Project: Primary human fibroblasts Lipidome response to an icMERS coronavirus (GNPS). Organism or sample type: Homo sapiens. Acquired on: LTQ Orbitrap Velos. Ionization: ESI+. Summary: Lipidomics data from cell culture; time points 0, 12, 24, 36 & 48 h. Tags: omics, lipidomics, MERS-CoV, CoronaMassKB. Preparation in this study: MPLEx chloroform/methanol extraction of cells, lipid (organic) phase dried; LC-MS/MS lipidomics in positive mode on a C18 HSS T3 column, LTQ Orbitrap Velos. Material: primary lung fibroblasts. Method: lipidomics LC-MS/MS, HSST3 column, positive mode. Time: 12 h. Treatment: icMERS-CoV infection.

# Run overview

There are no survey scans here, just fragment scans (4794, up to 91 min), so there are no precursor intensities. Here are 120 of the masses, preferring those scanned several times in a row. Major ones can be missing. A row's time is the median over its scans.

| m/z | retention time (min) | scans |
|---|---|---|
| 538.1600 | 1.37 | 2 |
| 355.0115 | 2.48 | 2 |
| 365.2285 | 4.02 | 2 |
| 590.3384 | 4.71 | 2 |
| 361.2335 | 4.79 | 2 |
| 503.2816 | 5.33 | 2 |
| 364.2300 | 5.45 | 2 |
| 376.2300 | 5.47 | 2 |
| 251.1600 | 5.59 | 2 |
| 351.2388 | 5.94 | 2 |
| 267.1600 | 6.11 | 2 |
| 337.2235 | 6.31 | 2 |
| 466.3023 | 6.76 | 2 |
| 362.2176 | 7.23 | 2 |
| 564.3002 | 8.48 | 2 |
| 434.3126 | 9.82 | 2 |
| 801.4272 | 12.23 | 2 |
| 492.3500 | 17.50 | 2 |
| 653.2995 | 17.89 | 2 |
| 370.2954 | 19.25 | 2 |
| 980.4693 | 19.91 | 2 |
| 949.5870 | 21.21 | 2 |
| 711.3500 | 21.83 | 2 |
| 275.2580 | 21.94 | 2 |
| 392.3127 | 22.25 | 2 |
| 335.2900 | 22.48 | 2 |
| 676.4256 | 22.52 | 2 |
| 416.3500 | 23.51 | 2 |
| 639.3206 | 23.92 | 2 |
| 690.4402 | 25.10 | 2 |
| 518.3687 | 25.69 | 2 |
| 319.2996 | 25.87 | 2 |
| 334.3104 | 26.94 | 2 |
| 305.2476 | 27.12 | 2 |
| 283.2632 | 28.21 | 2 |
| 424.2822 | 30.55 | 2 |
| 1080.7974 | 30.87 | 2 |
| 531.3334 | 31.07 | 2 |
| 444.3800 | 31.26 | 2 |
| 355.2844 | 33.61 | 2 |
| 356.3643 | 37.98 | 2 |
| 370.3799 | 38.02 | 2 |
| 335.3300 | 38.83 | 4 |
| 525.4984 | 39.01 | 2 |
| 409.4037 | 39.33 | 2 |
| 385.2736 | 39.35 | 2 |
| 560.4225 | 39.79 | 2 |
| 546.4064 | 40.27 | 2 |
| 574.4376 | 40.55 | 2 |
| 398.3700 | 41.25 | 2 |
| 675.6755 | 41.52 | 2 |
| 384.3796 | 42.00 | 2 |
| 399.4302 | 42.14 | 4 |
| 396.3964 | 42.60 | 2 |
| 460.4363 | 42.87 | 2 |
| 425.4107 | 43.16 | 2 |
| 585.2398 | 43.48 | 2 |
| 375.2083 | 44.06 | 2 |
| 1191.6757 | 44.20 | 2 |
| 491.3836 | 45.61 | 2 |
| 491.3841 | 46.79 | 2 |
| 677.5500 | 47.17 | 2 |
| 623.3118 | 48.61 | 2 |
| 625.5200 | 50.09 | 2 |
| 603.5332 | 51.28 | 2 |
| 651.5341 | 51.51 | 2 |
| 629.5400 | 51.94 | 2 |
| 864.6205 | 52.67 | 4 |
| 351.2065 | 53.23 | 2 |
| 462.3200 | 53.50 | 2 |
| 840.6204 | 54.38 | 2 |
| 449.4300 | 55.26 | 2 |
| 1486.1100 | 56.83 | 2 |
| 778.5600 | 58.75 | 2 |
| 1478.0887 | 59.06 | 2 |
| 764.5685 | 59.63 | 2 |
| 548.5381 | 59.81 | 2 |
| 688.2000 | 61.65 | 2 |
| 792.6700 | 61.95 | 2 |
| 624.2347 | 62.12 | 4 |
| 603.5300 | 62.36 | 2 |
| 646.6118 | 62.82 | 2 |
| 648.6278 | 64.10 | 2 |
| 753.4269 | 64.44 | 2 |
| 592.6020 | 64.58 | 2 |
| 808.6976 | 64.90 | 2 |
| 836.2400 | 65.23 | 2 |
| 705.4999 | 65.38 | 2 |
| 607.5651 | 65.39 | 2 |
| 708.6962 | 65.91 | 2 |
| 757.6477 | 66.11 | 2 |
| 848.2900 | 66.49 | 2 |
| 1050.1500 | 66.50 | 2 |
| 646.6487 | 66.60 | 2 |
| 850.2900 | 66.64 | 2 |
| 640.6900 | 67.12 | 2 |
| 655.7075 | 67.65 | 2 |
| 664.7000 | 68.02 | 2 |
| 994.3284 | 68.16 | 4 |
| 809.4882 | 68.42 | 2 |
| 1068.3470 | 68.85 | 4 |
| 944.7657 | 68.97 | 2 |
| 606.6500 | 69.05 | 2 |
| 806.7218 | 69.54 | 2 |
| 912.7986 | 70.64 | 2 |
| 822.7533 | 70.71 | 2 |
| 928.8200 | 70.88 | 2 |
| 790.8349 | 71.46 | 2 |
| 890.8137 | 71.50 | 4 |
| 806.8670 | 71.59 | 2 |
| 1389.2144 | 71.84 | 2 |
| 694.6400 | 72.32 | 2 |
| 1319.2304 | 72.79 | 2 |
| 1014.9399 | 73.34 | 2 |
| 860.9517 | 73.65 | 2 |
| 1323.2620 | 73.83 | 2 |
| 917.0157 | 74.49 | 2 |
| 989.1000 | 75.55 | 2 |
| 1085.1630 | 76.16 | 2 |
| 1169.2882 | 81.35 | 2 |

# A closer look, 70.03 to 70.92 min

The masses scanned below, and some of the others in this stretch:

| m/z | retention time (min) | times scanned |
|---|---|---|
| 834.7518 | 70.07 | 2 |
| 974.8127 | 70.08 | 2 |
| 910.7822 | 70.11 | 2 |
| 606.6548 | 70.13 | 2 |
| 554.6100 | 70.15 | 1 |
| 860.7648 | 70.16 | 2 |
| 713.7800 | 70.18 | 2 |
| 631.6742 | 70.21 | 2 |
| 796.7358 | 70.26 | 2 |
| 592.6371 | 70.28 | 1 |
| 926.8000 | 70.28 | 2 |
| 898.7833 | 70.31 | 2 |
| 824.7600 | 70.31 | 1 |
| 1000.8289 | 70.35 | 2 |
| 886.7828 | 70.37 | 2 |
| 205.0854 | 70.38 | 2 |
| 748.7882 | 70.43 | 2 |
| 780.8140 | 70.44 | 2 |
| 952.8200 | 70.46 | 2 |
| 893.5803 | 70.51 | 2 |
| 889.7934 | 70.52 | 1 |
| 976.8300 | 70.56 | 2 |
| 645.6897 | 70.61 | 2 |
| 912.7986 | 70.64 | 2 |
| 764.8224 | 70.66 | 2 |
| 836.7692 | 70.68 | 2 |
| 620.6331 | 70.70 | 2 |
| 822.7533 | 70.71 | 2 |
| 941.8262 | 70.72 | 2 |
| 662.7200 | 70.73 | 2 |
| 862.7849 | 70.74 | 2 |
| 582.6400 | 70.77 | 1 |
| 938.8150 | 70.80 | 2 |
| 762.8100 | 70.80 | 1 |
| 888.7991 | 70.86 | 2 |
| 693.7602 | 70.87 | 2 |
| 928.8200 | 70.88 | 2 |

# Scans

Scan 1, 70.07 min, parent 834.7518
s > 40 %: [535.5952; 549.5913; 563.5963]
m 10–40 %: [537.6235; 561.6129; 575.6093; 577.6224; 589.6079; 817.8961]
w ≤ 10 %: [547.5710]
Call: The ion is C52H100NO6+. This scan alone may not settle the call.

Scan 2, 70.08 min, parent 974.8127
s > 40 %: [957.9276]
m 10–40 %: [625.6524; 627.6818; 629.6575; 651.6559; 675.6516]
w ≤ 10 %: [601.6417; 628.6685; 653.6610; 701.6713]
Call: Ion formula probably C63H108NO6+. Class: Glycerolipids.
Peak formulas, by exact mass: 627.6818: C45H87+ | 629.6575: C44H85O+ | 653.6610: C46H85O+

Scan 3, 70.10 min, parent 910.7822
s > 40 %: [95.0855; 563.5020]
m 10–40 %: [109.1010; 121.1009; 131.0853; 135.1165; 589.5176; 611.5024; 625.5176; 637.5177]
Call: triacylglycerol; TG 55:6; C58H100O6; [M+NH4]+.
Peak formulas, by exact mass: 95.0855: C7H11+ | 109.1010: C8H13+ | 121.1009: C9H13+ | 131.0853: C10H11+ | 135.1165: C10H15+ | 563.5020: C36H67O4+ | 589.5176: C38H69O4+ | 611.5024: C40H67O4+ | 625.5176: C41H69O4+ | 637.5177: C42H69O4+

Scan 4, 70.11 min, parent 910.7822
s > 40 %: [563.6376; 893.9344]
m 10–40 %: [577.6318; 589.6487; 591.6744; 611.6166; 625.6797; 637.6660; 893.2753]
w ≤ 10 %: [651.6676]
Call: Ion formula probably C58H104NO6+.

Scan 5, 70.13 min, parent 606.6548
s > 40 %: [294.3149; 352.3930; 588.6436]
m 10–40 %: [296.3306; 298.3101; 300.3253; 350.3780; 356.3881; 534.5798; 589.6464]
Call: Ion formula probably C41H84NO+.
Possible structures for C41H83NO [M+H]+ (probability): CCCCCCCCC=CCCCCCCCC[N+](C)([O-])CCCCCCCCCCCCCCCCCCCCCC (in silico): 0.19 | other: 0.81
Peak formulas, by exact mass: 294.3149: C20H40N+ | 296.3306: C20H42N+ | 298.3101: C19H40NO+ | 300.3253: C19H42NO+ | 350.3780: C24H48N+ | 352.3930: C24H50N+ | 356.3881: C23H50NO+ | 588.6436: C41H82N+ (H2O lost)

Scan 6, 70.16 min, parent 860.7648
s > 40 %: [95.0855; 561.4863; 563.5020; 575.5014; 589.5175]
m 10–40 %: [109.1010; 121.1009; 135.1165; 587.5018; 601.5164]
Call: Level 3: TG 51:3 | C54H98O6 | [M+NH4]+.
Peak formulas, by exact mass: 95.0855: C7H11+ | 109.1010: C8H13+ | 121.1009: C9H13+ | 135.1165: C10H15+ | 561.4863: C36H65O4+ | 563.5020: C36H67O4+ | 575.5014: C37H67O4+ | 587.5018: C38H67O4+ | 589.5175: C38H69O4+ | 601.5164: C39H69O4+

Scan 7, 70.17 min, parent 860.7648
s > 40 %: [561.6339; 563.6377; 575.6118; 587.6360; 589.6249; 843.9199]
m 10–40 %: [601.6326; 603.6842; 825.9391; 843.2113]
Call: The ion is C54H102NO6+. Class: Glycerolipids. This scan alone may not settle the call.
Peak formulas, by exact mass: 561.6339: C40H81+ | 575.6118: C40H79O+ | 589.6249: C41H81O+

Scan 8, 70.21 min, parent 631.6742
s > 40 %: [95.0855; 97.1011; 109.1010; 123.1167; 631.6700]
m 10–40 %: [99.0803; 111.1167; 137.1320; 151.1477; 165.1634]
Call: Ion formula probably C44H87O+.
Peak formulas, by exact mass: 95.0855: C7H11+ | 97.1011: C7H13+ | 99.0803: C6H11O+ | 109.1010: C8H13+ | 111.1167: C8H15+ | 123.1167: C9H15+ | 137.1320: C10H17+ | 151.1477: C11H19+ | 165.1634: C12H21+ | 631.6700: C44H87O+ (precursor)

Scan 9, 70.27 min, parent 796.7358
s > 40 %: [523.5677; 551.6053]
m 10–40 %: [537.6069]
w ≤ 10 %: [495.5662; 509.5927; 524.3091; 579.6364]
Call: The ion is C49H98NO6+. This scan alone may not settle the call.

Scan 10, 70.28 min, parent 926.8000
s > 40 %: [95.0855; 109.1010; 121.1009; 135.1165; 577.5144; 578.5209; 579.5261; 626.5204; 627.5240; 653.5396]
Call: Ion formula probably C59H106NO6+. What was isolated is the M+2 isotope of that ion.

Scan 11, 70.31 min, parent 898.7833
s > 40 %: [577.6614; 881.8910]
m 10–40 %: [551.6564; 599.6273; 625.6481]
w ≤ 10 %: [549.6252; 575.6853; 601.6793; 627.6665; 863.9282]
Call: Ion formula probably C57H104NO6+. This scan alone may not settle the call. Much of the strong signal is not assigned to this ion.

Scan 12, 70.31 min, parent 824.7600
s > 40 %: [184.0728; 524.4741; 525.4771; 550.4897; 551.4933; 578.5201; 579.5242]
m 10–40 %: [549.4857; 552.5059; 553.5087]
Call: No confident match or formula.

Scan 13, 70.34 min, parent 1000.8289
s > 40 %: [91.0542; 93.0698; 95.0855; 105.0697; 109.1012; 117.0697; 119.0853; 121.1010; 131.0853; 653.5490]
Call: triacylglycerol; TG 62:10; C65H106O6; [M+NH4]+.
Peak formulas, by exact mass: 91.0542: C7H7+ | 93.0698: C7H9+ | 95.0855: C7H11+ | 105.0697: C8H9+ | 109.1012: C8H13+ | 117.0697: C9H9+ | 119.0853: C9H11+ | 121.1010: C9H13+ | 131.0853: C10H11+ | 653.5490: C43H73O4+

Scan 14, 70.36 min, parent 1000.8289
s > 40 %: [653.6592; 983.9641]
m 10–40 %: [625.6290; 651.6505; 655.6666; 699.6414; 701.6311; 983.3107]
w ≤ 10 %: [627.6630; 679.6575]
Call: Ion formula probably C65H110NO6+.

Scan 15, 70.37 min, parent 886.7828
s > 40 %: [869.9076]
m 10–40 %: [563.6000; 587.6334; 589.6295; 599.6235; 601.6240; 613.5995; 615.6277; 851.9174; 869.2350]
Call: Ion formula probably C56H104NO6+.

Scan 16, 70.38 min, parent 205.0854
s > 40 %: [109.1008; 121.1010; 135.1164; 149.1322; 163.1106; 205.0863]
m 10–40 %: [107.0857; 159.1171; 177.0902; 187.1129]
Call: Ion formula probably C12H13O3+. This spectrum alone may not be enough to confirm it.

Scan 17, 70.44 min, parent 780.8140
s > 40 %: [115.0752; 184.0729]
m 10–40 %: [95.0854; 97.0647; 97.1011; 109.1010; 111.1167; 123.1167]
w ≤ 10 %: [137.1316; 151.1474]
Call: By mass alone: 151.1474 C11H19+, 123.1167 C9H15+, 111.1167 C8H15+, 109.1010 C8H13+, 97.1011 C7H13+, 95.0854 C7H11+.

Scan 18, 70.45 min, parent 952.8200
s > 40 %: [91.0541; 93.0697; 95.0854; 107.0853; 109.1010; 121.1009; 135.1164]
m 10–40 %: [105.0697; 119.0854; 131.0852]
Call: Ion formula probably C61H108NO6+.

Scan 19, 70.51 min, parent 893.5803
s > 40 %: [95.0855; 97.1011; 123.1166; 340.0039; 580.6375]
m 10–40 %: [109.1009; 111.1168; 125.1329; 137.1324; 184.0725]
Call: By mass alone: 137.1324 C10H17+, 125.1329 C9H17+, 123.1166 C9H15+, 111.1168 C8H15+, 109.1009 C8H13+, 97.1011 C7H13+, 95.0855 C7H11+.

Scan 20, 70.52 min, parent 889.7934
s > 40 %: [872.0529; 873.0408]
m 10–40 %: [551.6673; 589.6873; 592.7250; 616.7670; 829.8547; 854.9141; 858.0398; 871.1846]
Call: Ion formula probably C55H105N2O6+. Another ion of the same compound would help confirm this.

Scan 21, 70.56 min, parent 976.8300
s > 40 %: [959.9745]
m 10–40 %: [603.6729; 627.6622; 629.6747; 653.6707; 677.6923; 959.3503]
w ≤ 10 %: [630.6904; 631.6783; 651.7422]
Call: The ion is C63H110NO6+. Much of the strong signal is not assigned to this ion.

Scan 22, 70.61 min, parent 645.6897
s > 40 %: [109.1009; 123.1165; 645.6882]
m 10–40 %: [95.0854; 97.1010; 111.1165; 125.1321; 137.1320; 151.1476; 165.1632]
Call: Ranked ion formulas (unconfirmed): C45H89O+ 0.57. If right, neutral C45H88O, [M+H]+. Assuming C45H89O+: fragments: 165.1632 C12H21+, 151.1476 C11H19+, 137.1320 C10H17+, 125.1321 C9H17+, 123.1165 C9H15+, 111.1165 C8H15+, 109.1009 C8H13+, 97.1010 C7H13+, 95.0854 C7H11+.

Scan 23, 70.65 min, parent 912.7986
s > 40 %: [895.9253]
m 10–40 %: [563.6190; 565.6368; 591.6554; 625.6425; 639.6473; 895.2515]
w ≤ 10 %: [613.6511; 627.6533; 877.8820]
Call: Ion formula probably C58H106NO6+.

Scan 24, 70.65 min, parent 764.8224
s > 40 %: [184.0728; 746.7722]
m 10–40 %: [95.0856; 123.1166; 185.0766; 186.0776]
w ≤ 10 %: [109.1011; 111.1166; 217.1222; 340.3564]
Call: By mass alone: 123.1166 C9H15+, 111.1166 C8H15+, 109.1011 C8H13+, 95.0856 C7H11+.

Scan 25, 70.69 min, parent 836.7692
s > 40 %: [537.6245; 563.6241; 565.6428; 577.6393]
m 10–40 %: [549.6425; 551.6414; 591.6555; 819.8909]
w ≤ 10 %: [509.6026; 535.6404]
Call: The ion is C52H102NO6+. This scan alone may not settle the call.

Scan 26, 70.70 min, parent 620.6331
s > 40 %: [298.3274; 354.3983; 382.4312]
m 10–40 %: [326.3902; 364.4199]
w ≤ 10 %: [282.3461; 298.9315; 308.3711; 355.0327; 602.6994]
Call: The ion is C41H82NO2+. This scan alone may not settle the call. Much of the strong signal is not assigned to this ion.

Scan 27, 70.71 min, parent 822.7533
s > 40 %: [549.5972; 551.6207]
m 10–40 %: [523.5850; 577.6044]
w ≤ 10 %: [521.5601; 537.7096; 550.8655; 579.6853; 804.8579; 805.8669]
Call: The ion is C51H100NO6+. This scan alone may not settle the call.

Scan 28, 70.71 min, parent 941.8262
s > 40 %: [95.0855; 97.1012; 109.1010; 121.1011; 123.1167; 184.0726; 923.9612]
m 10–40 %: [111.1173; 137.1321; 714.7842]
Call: By mass alone: 137.1321 C10H17+, 123.1167 C9H15+, 121.1011 C9H13+, 111.1173 C8H15+, 109.1010 C8H13+, 97.1012 C7H13+, 95.0855 C7H11+.

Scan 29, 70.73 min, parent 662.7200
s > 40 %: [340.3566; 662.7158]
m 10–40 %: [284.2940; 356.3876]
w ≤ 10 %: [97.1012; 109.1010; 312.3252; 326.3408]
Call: Ion formula probably C45H92NO+.
Possible structures for C45H91NO [M+H]+ (probability): CCCCCCCCCCCCCCCCCCCCCCCNC(=O)CCCCCCCCCCCCCCCCCCCCC (in silico): 0.17 | other: 0.83
Peak formulas, by exact mass: 284.2940: C18H38NO+ | 326.3408: C21H44NO+ | 340.3566: C22H46NO+ | 356.3876: C23H50NO+ | 662.7158: C45H92NO+ (precursor)

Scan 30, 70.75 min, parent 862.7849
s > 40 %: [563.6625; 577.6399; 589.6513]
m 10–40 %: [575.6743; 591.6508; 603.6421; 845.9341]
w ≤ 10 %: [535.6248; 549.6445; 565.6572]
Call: Ion formula probably C54H104NO6+. This scan alone may not settle the call.

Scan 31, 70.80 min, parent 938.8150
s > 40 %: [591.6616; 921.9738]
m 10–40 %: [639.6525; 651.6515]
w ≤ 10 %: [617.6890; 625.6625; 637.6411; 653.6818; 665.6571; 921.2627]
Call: Ion formula probably C60H108NO6+. This scan alone may not settle the call.

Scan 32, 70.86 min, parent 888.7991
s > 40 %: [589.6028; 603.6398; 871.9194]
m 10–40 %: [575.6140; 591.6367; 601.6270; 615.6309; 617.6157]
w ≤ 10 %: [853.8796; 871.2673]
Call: Ion formula probably C56H106NO6+.

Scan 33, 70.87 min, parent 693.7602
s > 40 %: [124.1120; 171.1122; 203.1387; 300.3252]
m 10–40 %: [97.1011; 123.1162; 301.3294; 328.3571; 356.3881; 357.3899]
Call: By mass alone: 124.1120 C8H14N+, 123.1162 C9H15+, 97.1011 C7H13+.

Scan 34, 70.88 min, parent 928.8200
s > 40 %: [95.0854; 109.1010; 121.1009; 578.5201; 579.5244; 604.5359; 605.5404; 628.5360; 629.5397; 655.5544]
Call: Ion formula probably C59H108NO6+. What was isolated is the M+2 isotope of that ion.

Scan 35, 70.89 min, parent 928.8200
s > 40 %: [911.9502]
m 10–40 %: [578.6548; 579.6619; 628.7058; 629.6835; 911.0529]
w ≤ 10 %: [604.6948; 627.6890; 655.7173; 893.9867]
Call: Ion formula probably C59H108NO6+. What was isolated is the M+2 isotope of that ion.

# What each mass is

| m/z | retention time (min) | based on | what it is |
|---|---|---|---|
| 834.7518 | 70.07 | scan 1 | probably C52H100NO6+ |
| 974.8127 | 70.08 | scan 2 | tentatively C63H108NO6+ |
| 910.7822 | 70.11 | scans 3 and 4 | TG 55:6, C58H100O6 [M+NH4]+ |
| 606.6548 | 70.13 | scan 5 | tentatively C41H84NO+ |
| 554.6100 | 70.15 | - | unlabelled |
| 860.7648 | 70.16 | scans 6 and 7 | TG 51:3, C54H98O6 [M+NH4]+ |
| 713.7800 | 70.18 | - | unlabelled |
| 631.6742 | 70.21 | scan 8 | tentatively C44H87O+ |
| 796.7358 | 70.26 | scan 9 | probably C49H98NO6+ |
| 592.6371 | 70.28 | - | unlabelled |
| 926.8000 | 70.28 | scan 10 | perhaps an isotope peak of C59H106NO6+ |
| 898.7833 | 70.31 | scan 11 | tentatively C57H104NO6+ (the spectrum may be mixed) |
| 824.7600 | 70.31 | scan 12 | unlabelled |
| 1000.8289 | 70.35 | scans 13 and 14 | TG 62:10, C65H106O6 [M+NH4]+ |
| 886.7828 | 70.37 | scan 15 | tentatively C56H104NO6+ |
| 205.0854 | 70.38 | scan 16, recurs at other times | tentatively C12H13O3+ (perhaps background, or a peak's tail) |
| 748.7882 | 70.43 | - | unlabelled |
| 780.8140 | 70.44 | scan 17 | unlabelled |
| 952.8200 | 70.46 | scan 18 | perhaps an isotope peak of C61H108NO6+ |
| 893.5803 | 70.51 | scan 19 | unlabelled |
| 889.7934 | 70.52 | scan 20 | tentatively C55H105N2O6+ |
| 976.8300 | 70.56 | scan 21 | probably C63H110NO6+ (the spectrum may be mixed) |
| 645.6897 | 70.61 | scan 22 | unlabelled |
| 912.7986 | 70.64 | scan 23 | tentatively C58H106NO6+ |
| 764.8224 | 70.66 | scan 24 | unlabelled |
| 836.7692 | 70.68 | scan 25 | probably C52H102NO6+ |
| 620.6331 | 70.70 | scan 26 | probably C41H82NO2+ (the spectrum may be mixed) |
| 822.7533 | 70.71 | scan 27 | probably C51H100NO6+ |
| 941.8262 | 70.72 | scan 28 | unlabelled |
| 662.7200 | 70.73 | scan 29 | tentatively C45H92NO+ |
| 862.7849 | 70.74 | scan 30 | tentatively C54H104NO6+ |
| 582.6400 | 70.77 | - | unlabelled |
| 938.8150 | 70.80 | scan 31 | tentatively C60H108NO6+ |
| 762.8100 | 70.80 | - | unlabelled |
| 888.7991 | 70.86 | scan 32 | tentatively C56H106NO6+ |
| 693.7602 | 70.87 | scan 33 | unlabelled |
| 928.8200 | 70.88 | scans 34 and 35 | perhaps an isotope peak of C59H108NO6+ |